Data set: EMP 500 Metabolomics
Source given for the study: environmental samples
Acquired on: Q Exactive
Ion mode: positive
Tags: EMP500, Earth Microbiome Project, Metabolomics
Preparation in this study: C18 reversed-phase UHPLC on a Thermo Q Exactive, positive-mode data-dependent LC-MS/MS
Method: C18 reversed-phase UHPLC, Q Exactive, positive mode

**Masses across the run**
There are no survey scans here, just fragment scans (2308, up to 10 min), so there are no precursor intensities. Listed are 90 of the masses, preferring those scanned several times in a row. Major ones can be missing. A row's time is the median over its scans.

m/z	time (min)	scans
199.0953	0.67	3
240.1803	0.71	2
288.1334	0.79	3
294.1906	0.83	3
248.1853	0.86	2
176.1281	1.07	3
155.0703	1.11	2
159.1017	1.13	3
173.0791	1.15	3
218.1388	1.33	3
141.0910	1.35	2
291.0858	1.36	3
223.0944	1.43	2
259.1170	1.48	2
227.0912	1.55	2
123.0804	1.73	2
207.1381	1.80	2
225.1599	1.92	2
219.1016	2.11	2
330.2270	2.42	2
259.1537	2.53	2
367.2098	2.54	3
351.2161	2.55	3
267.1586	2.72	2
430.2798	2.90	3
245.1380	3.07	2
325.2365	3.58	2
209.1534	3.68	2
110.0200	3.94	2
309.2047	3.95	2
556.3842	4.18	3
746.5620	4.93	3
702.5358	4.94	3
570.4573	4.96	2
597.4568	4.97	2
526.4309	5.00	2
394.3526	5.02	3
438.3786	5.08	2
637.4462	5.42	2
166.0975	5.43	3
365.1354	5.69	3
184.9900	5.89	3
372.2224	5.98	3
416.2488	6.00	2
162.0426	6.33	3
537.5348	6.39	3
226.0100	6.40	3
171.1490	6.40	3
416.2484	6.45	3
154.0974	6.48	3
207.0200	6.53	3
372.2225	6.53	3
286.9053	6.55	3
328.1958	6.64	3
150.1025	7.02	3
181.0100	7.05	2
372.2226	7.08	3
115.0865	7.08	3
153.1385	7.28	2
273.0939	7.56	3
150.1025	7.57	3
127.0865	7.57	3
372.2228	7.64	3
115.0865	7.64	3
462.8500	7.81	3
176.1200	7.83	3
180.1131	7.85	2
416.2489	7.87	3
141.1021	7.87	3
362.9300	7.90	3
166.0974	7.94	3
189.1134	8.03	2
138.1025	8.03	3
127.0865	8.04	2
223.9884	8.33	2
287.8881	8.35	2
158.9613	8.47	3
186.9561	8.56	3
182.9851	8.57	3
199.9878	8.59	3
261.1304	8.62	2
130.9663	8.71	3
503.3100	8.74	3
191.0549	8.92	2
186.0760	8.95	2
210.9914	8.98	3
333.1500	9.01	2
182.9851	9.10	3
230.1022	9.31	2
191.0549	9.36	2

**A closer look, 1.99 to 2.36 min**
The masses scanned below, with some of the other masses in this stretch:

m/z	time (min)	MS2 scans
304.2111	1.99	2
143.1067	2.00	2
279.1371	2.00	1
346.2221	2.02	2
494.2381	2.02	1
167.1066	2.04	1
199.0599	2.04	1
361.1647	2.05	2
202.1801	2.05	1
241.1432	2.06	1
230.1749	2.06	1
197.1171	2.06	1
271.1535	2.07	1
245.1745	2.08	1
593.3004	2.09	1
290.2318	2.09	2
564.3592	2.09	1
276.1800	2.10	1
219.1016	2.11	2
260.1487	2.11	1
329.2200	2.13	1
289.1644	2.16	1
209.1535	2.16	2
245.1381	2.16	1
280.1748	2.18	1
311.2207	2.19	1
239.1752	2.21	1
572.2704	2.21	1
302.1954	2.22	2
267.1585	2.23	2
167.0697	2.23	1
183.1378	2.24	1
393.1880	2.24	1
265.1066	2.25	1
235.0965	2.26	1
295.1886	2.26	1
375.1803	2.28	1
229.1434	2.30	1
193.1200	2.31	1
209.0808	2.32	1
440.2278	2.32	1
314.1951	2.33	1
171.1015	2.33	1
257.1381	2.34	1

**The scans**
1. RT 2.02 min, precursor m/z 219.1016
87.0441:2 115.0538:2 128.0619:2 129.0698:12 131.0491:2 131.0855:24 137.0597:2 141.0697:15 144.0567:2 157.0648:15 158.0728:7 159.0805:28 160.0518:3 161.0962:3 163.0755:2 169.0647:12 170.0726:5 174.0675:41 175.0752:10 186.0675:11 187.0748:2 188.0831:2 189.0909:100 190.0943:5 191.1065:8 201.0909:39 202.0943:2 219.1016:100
The ion is C13H15O3+.
Peaks:
  129.0698 = C10H9+ loss of C3H6O3
  131.0855 = C10H11+ loss of C3H4O3
  141.0697 = C11H9+ loss of C2H6O3
  157.0648 = C11H9O+ loss of C2H6O2
  159.0805 = C11H11O+ loss of C2H4O2
  169.0647 = C12H9O+
  174.0675 = C11H10O2+•
  175.0752 = C11H11O2+ loss of C2H4O
  186.0675 = C12H10O2+•
  189.0909 = C12H13O2+ loss of CH2O
  191.1065 = C12H15O2+ loss of CO
  201.0909 = C13H13O2+ loss of H2O
  219.1016 = C13H15O3+ (precursor)

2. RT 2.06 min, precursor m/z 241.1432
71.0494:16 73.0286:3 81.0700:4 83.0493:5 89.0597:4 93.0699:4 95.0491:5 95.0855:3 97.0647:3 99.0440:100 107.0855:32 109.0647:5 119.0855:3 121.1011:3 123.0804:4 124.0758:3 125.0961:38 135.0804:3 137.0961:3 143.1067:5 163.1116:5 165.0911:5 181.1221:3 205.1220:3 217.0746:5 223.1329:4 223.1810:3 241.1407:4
The ion is C13H21O4+.
Peaks:
  71.0494 = C4H7O+
  83.0493 = C5H7O+
  95.0491 = C6H7O+
  99.0440 = C5H7O2+
  107.0855 = C8H11+
  109.0647 = C7H9O+
  123.0804 = C8H11O+
  125.0961 = C8H13O+
  143.1067 = C8H15O2+ loss of C5H6O2
  163.1116 = C11H15O+ loss of C2H6O3
  165.0911 = C10H13O2+ loss of C3H8O2
  223.1329 = C13H19O3+ loss of H2O
  241.1407 = C13H21O4+ (precursor)

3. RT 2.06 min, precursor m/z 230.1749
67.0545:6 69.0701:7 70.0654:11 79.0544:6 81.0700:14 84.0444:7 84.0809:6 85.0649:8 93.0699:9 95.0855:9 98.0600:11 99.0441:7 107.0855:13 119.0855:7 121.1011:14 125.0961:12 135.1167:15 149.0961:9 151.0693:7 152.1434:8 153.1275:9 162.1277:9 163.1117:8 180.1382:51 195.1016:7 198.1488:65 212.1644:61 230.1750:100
The ion is C12H24NO3+.
Peaks:
  67.0545 = C5H7+
  69.0701 = C5H9+
  70.0654 = C4H8N+
  79.0544 = C6H7+
  81.0700 = C6H9+
  84.0444 = C4H6NO+
  84.0809 = C5H10N+
  85.0649 = C5H9O+
  93.0699 = C7H9+
  95.0855 = C7H11+
  98.0600 = C5H8NO+
  99.0441 = C5H7O2+
  107.0855 = C8H11+
  119.0855 = C9H11+
  121.1011 = C9H13+
  125.0961 = C8H13O+
  135.1167 = C10H15+
  149.0961 = C10H13O+
  152.1434 = C10H18N+ loss of C2H6O3
  153.1275 = C10H17O+ loss of C2H7NO2
  162.1277 = C11H16N+
  163.1117 = C11H15O+
  180.1382 = C11H18NO+
  198.1488 = C11H20NO2+ loss of CH4O
  212.1644 = C12H22NO2+ loss of H2O
  230.1750 = C12H24NO3+ (precursor)

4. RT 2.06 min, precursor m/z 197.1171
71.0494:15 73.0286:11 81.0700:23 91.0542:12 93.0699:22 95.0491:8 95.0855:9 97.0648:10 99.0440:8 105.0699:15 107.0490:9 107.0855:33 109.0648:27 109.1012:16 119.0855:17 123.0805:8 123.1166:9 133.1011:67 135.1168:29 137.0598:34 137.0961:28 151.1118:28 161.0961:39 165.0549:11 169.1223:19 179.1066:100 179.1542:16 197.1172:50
Tentative: Loliolide (C11H16O3, [M+H]+), C1=C2C(C)(C)CC(O)CC2(C)OC1=O, or a close isomer.
Peaks:
  81.0700 = C6H9+
  91.0542 = C7H7+
  93.0699 = C7H9+
  95.0491 = C6H7O+
  95.0855 = C7H11+
  99.0440 = C5H7O2+ loss of C6H10O
  105.0699 = C8H9+ loss of C3H8O3
  107.0855 = C8H11+ loss of C3H6O3
  109.0648 = C7H9O+ loss of C4H8O2
  109.1012 = C8H13+ loss of C3H4O3
  119.0855 = C9H11+ loss of C2H6O3
  123.0805 = C8H11O+ loss of C3H6O2
  123.1166 = C9H15+ loss of C2H2O3
  133.1011 = C10H13+ loss of CH2O2 + H2O
  135.1168 = C10H15+ loss of CH2O3
  137.0598 = C8H9O2+ loss of C3H8O
  137.0961 = C9H13O+ loss of C2H4O2
  151.1118 = C10H15O+ loss of CH2O2
  161.0961 = C11H13O+ loss of 2 H2O
  169.1223 = C10H17O2+ loss of CO
  179.1066 = C11H15O2+ loss of H2O
  197.1172 = C11H17O3+ (precursor)

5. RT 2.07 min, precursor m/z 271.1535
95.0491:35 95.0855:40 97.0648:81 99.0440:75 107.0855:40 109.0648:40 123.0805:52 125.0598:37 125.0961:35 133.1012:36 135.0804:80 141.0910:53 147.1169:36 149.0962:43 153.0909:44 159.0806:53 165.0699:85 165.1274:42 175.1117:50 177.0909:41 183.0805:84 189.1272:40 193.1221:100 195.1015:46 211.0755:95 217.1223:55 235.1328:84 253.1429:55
Ion formula probably C14H23O5+. A better scan would help confirm this.
Peaks:
  95.0491 = C6H7O+
  95.0855 = C7H11+
  97.0648 = C6H9O+
  99.0440 = C5H7O2+
  107.0855 = C8H11+
  109.0648 = C7H9O+
  123.0805 = C8H11O+
  125.0598 = C7H9O2+
  125.0961 = C8H13O+
  133.1012 = C10H13+
  135.0804 = C9H11O+
  141.0910 = C8H13O2+
  147.1169 = C11H15+
  149.0962 = C10H13O+
  153.0909 = C9H13O2+
  159.0806 = C11H11O+
  165.1274 = C11H17O+
  175.1117 = C12H15O+
  177.0909 = C11H13O2+
  183.0805 = C13H11O+
  189.1272 = C13H17O+
  193.1221 = C12H17O2+ loss of C2H6O3
  195.1015 = C11H15O3+ loss of C3H8O2
  217.1223 = C14H17O2+ loss of 3 H2O
  235.1328 = C14H19O3+ loss of 2 H2O
  253.1429 = C14H21O4+ loss of H2O

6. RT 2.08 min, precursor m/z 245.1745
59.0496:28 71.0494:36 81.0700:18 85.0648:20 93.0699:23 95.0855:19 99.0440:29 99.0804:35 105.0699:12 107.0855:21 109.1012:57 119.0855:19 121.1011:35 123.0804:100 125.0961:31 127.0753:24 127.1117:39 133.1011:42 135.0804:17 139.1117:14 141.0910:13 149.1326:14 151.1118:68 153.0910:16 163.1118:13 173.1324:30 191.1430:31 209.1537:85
Likely formula C13H24O4 ([M+H]+, ion C13H25O4+).
Peaks:
  59.0496 = C3H7O+
  71.0494 = C4H7O+
  81.0700 = C6H9+
  85.0648 = C5H9O+
  93.0699 = C7H9+
  95.0855 = C7H11+
  99.0440 = C5H7O2+
  99.0804 = C6H11O+
  105.0699 = C8H9+
  107.0855 = C8H11+
  109.1012 = C8H13+
  119.0855 = C9H11+
  121.1011 = C9H13+
  123.0804 = C8H11O+
  125.0961 = C8H13O+
  127.0753 = C7H11O2+
  127.1117 = C8H15O+
  133.1011 = C10H13+
  139.1117 = C9H15O+
  141.0910 = C8H13O2+
  149.1326 = C11H17+
  151.1118 = C10H15O+
  163.1118 = C11H15O+
  173.1324 = C13H17+
  191.1430 = C13H19O+ loss of 3 H2O
  209.1537 = C13H21O2+ loss of 2 H2O

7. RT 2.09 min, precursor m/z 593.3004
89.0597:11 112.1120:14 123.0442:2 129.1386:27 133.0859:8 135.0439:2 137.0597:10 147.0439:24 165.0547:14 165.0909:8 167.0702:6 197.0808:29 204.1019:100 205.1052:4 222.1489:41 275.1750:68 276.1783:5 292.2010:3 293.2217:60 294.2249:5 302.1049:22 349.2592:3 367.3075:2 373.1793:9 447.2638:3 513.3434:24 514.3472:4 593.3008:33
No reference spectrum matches. No confident formula. Precursor loses SO3 to 513.3434. Small ions: 133.0859 C6H13O3+, 129.1386 C7H17N2+, 112.1120 C7H14N+, 89.0597 C4H9O2+.

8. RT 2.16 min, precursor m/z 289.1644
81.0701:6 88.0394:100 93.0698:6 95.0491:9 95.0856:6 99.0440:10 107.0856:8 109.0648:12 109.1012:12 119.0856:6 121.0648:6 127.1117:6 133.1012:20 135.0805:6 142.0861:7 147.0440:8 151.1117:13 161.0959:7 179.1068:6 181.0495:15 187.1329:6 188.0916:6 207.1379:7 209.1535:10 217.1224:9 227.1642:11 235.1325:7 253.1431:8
Likely formula C14H24O6 ([M+H]+, ion C14H25O6+). Some main peaks are unassigned, so the spectrum may be mixed.

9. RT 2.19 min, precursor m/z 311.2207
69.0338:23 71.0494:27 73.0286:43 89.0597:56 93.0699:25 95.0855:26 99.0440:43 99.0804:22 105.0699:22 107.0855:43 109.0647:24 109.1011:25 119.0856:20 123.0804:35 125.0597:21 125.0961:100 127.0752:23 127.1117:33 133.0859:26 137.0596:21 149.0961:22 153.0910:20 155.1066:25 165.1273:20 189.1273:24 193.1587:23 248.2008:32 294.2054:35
Likely formula C18H30O4 ([M+H]+, ion C18H31O4+).
Peaks:
  69.0338 = C4H5O+
  71.0494 = C4H7O+
  73.0286 = C3H5O2+
  93.0699 = C7H9+
  95.0855 = C7H11+
  99.0440 = C5H7O2+
  99.0804 = C6H11O+
  105.0699 = C8H9+
  107.0855 = C8H11+
  109.0647 = C7H9O+
  109.1011 = C8H13+
  119.0856 = C9H11+
  123.0804 = C8H11O+
  125.0597 = C7H9O2+
  125.0961 = C8H13O+
  127.0752 = C7H11O2+
  127.1117 = C8H15O+
  137.0596 = C8H9O2+
  149.0961 = C10H13O+
  153.0910 = C9H13O2+
  155.1066 = C9H15O2+
  165.1273 = C11H17O+
  193.1587 = C13H21O+

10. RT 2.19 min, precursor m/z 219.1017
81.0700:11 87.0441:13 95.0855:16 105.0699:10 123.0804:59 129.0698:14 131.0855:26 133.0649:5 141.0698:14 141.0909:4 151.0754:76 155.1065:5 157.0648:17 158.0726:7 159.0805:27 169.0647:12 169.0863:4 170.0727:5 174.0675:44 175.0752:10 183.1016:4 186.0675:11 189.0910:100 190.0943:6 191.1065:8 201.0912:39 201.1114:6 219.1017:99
The ion is C13H15O3+.
Peaks:
  81.0700 = C6H9+
  87.0441 = C4H7O2+
  95.0855 = C7H11+
  105.0699 = C8H9+
  123.0804 = C8H11O+ loss of C5H4O2
  129.0698 = C10H9+ loss of C3H6O3
  131.0855 = C10H11+ loss of C3H4O3
  133.0649 = C9H9O+ loss of C4H6O2
  141.0698 = C11H9+ loss of C2H6O3
  151.0754 = C9H11O2+ loss of C4H4O
  157.0648 = C11H9O+ loss of C2H6O2
  159.0805 = C11H11O+ loss of C2H4O2
  169.0647 = C12H9O+
  169.0863 = C9H13O3+ loss of C4H2
  174.0675 = C11H10O2+•
  175.0752 = C11H11O2+ loss of C2H4O
  186.0675 = C12H10O2+•
  189.0910 = C12H13O2+ loss of CH2O
  191.1065 = C12H15O2+ loss of CO
  201.0912 = C13H13O2+ loss of H2O
  219.1017 = C13H15O3+ (precursor)

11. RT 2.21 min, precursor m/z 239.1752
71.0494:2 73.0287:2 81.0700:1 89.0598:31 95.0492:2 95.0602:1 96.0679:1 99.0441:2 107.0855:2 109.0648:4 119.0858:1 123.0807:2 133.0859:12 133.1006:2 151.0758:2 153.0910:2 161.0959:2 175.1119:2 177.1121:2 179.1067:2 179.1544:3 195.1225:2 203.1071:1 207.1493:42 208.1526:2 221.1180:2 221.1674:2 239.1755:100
Likely formula C13H22N2O2 ([M+H]+, ion C13H23N2O2+).
Peaks:
  71.0494 = C4H7O+
  73.0287 = C3H5O2+
  95.0492 = C6H7O+
  99.0441 = C5H7O2+
  109.0648 = C7H9O+
  133.1006 = C10H13+
  151.0758 = C9H11O2+ loss of C4H12N2
  153.0910 = C9H13O2+ loss of C4H10N2
  179.1067 = C11H15O2+ loss of C2H8N2
  179.1544 = C11H19N2+ loss of C2H4O2
  207.1493 = C12H19N2O+ loss of CH4O
  239.1755 = C13H23N2O2+ (precursor)

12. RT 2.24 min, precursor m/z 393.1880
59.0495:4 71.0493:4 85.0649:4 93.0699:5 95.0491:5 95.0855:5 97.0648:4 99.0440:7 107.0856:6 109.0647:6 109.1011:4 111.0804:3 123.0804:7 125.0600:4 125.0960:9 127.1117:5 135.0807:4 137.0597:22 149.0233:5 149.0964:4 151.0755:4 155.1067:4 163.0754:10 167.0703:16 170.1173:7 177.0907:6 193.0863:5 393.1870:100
Reads as metal adduct ion.

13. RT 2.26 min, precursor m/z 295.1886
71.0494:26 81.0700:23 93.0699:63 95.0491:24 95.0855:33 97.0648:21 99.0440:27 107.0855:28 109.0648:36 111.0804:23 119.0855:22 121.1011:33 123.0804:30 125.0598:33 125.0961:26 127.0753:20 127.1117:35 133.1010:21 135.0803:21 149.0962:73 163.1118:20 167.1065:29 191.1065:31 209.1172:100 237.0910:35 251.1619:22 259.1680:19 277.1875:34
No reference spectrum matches. No confident formula. Precursor loses 2 H2O to 259.1680. Small ions: 163.1118 C11H15O+, 149.0962 C10H13O+, 133.1010 C10H13+, 127.1117 C8H15O+, 127.0753 C7H11O2+, 125.0961 C8H13O+, 125.0598 C7H9O2+, 123.0804 C8H11O+, 121.1011 C9H13+, 119.0855 C9H11+, 111.0804 C7H11O+, 109.0648 C7H9O+, 107.0855 C8H11+, 99.0440 C5H7O2+, 97.0648 C6H9O+, 95.0855 C7H11+, 95.0491 C6H7O+, 93.0699 C7H9+, 81.0700 C6H9+, 71.0494 C4H7O+.

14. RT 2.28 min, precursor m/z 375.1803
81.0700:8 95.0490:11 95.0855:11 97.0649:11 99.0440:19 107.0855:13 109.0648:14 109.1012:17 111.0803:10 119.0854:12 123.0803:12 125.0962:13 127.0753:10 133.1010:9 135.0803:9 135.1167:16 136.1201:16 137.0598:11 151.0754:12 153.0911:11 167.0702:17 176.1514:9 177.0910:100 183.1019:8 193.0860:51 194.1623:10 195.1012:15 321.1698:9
Likely formula C21H26O6 ([M+H]+, ion C21H27O6+).
Peaks:
  81.0700 = C6H9+
  95.0490 = C6H7O+
  95.0855 = C7H11+
  97.0649 = C6H9O+
  99.0440 = C5H7O2+
  107.0855 = C8H11+
  109.0648 = C7H9O+
  109.1012 = C8H13+
  111.0803 = C7H11O+
  119.0854 = C9H11+
  123.0803 = C8H11O+
  125.0962 = C8H13O+
  127.0753 = C7H11O2+
  133.1010 = C10H13+
  135.0803 = C9H11O+
  135.1167 = C10H15+
  137.0598 = C8H9O2+
  151.0754 = C9H11O2+
  153.0911 = C9H13O2+
  167.0702 = C9H11O3+
  177.0910 = C11H13O2+
  183.1019 = C10H15O3+
  193.0860 = C11H13O3+
  195.1012 = C11H15O3+
  321.1698 = C18H25O5+ loss of C3H2O

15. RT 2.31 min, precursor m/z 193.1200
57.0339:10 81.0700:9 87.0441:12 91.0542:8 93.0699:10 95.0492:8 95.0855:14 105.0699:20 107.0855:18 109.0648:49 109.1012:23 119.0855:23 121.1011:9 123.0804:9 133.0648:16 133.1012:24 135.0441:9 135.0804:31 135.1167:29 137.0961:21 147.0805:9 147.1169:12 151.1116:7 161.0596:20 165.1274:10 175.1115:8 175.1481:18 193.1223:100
The ion is C12H17O2+.
Peaks:
  57.0339 = C3H5O+
  81.0700 = C6H9+
  87.0441 = C4H7O2+
  91.0542 = C7H7+
  93.0699 = C7H9+
  95.0492 = C6H7O+ loss of C6H10O
  95.0855 = C7H11+ loss of C5H6O2
  105.0699 = C8H9+ loss of C4H8O2
  107.0855 = C8H11+ loss of C4H6O2
  109.0648 = C7H9O+ loss of C5H8O
  109.1012 = C8H13+ loss of C4H4O2
  119.0855 = C9H11+ loss of C3H6O2
  121.1011 = C9H13+ loss of C3H4O2
  123.0804 = C8H11O+ loss of C4H6O
  133.0648 = C9H9O+ loss of C3H8O
  133.1012 = C10H13+ loss of C2H4O2
  135.0441 = C8H7O2+ loss of C4H10
  135.0804 = C9H11O+ loss of C3H6O
  135.1167 = C10H15+ loss of C2H2O2
  137.0961 = C9H13O+ loss of C3H4O
  147.0805 = C10H11O+ loss of C2H6O
  147.1169 = C11H15+ loss of CH2O2
  151.1116 = C10H15O+ loss of C2H2O
  165.1274 = C11H17O+ loss of CO
  175.1115 = C12H15O+ loss of H2O
  193.1223 = C12H17O2+ (precursor)

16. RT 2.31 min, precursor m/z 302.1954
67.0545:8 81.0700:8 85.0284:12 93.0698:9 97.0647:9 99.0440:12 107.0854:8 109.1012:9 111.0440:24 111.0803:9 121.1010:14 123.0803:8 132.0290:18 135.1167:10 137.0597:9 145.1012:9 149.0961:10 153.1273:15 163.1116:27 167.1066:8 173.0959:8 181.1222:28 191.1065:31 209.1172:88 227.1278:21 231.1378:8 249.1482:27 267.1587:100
Likely formula C15H24O5 ([M+NH4]+, ion C15H28NO5+).
Peaks:
  67.0545 = C5H7+
  81.0700 = C6H9+
  85.0284 = C4H5O2+
  93.0698 = C7H9+
  97.0647 = C6H9O+
  99.0440 = C5H7O2+
  107.0854 = C8H11+
  109.1012 = C8H13+
  111.0440 = C6H7O2+
  111.0803 = C7H11O+
  121.1010 = C9H13+
  123.0803 = C8H11O+
  135.1167 = C10H15+
  137.0597 = C8H9O2+
  145.1012 = C11H13+
  149.0961 = C10H13O+
  153.1273 = C10H17O+
  163.1116 = C11H15O+
  167.1066 = C10H15O2+
  173.0959 = C12H13O+
  181.1222 = C11H17O2+
  191.1065 = C12H15O2+
  209.1172 = C12H17O3+
  227.1278 = C12H19O4+ loss of C3H9NO
  231.1378 = C15H19O2+
  249.1482 = C15H21O3+ loss of 2 H2O + NH3
  267.1587 = C15H23O4+ loss of H2O + NH3

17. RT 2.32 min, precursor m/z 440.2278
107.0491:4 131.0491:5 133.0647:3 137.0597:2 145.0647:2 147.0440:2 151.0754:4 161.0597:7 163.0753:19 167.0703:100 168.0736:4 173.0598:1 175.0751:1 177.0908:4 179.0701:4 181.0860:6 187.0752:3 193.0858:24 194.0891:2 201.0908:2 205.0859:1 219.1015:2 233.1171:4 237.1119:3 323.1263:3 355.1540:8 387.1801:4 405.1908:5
Tentatively 5,5'-Dimethoxysecoisolariciresinol, COc1cc(CC(CO)C(CO)Cc2cc(OC)c(O)c(OC)c2)cc(OC)c1O (C22H30O8, [M+NH4]+). Class: Dibenzylbutane lignans.
Peaks:
  131.0491 = C9H7O+
  151.0754 = C9H11O2+
  161.0597 = C10H9O2+
  163.0753 = C10H11O2+
  167.0703 = C9H11O3+
  179.0701 = C10H11O3+
  181.0860 = C10H13O3+
  193.0858 = C11H13O3+
  355.1540 = C21H23O5+
  387.1801 = C22H27O6+ loss of 2 H2O + NH3
  405.1908 = C22H29O7+ loss of H2O + NH3
Possible structures for C22H30O8 [M+NH4]+ (probability):
  0.54 5,5'-Dimethoxysecoisolariciresinol, COc1cc(CC(CO)C(CO)Cc2cc(OC)c(O)c(OC)c2)cc(OC)c1O
  0.46 something else

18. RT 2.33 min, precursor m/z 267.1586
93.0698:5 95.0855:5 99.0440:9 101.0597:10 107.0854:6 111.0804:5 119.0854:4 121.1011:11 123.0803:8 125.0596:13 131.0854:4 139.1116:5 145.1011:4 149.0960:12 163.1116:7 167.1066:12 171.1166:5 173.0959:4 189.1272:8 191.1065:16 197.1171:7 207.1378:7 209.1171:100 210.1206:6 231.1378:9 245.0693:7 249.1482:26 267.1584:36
Comes out with scan 16, and together they fit one molecule, C15H24O5, as [M+NH4]+ there and [M+H-H2O]+ here. The ion is then C15H23O4+.
Peaks:
  93.0698 = C7H9+
  95.0855 = C7H11+
  99.0440 = C5H7O2+
  101.0597 = C5H9O2+
  107.0854 = C8H11+
  111.0804 = C7H11O+
  119.0854 = C9H11+
  121.1011 = C9H13+
  123.0803 = C8H11O+
  125.0596 = C7H9O2+
  131.0854 = C10H11+
  139.1116 = C9H15O+
  145.1011 = C11H13+
  149.0960 = C10H13O+
  163.1116 = C11H15O+
  167.1066 = C10H15O2+
  171.1166 = C13H15+
  173.0959 = C12H13O+
  189.1272 = C13H17O+ loss of C2H6O3
  191.1065 = C12H15O2+ loss of C3H8O2
  197.1171 = C11H17O3+ loss of C4H6O
  207.1378 = C13H19O2+ loss of C2H4O2
  209.1171 = C12H17O3+ loss of C3H6O
  231.1378 = C15H19O2+ loss of 2 H2O
  249.1482 = C15H21O3+ loss of H2O
  267.1584 = C15H23O4+ (precursor)

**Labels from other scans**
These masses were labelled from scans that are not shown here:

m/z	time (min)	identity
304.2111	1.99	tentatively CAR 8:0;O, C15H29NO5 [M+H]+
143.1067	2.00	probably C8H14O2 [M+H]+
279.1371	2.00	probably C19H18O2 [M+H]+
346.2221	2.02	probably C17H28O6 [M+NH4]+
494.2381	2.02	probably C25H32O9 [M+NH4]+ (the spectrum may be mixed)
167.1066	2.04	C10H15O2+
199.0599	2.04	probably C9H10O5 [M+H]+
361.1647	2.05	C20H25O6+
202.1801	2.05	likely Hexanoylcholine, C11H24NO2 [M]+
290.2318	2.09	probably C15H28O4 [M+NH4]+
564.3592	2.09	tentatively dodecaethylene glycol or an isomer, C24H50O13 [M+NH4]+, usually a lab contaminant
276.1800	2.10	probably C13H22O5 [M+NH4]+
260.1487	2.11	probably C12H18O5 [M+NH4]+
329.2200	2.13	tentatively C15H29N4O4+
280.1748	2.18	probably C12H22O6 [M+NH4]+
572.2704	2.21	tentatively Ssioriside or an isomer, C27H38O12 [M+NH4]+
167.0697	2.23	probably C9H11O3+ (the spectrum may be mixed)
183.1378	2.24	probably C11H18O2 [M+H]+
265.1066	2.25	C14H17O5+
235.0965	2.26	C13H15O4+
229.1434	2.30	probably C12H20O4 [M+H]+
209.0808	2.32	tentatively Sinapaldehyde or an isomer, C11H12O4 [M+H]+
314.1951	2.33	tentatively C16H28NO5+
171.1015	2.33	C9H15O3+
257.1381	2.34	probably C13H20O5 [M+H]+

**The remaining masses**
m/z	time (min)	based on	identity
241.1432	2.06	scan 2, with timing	probably [M+H-H2O]+ of the molecule that gives 276.1800 (C13H22O5)
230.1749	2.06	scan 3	C12H24NO3+
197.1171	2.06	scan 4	tentatively Loliolide or an isomer, C11H16O3 [M+H]+
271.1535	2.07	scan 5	tentatively C14H23O5+
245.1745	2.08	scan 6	probably C13H24O4 [M+H]+
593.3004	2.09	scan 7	unlabelled
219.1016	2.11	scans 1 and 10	C13H15O3+
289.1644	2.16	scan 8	probably C14H24O6 [M+H]+ (the spectrum may be mixed)
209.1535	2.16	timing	probably [M+H-2H2O]+ of the molecule that gives 245.1745 (C13H24O4)
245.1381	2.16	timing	probably [M+H-H2O]+ of the molecule that gives 280.1748 (C12H22O6)
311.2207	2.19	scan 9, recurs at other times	probably C18H30O4 [M+H]+ (perhaps background, or a peak's tail)
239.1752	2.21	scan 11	probably C13H22N2O2 [M+H]+
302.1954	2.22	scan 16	probably C15H24O5 [M+NH4]+
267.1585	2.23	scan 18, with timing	probably [M+H-H2O]+ of the molecule that gives 302.1954 (C15H24O5)
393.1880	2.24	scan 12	probably a metal adduct ion
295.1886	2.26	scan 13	unlabelled
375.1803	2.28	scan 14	probably C21H26O6 [M+H]+
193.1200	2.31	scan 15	C12H17O2+
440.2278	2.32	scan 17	tentatively 5,5'-Dimethoxysecoisolariciresinol, C22H30O8 [M+NH4]+

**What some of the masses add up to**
- At 2.08 min, 2 masses probably come from one molecule, C13H24O4: 245.1745 [M+H]+ and 209.1535 [M+H-2H2O]+.
- At 2.10 min, 2 masses probably come from one molecule, C13H22O5: 276.1800 [M+NH4]+ and 241.1432 [M+H-H2O]+.
- At 2.18 min, 2 masses probably come from one molecule, C12H22O6: 280.1748 [M+NH4]+ and 245.1381 [M+H-H2O]+.
- At 2.22 min, 2 masses probably come from one molecule, C15H24O5: 302.1954 [M+NH4]+ and 267.1585 [M+H-H2O]+.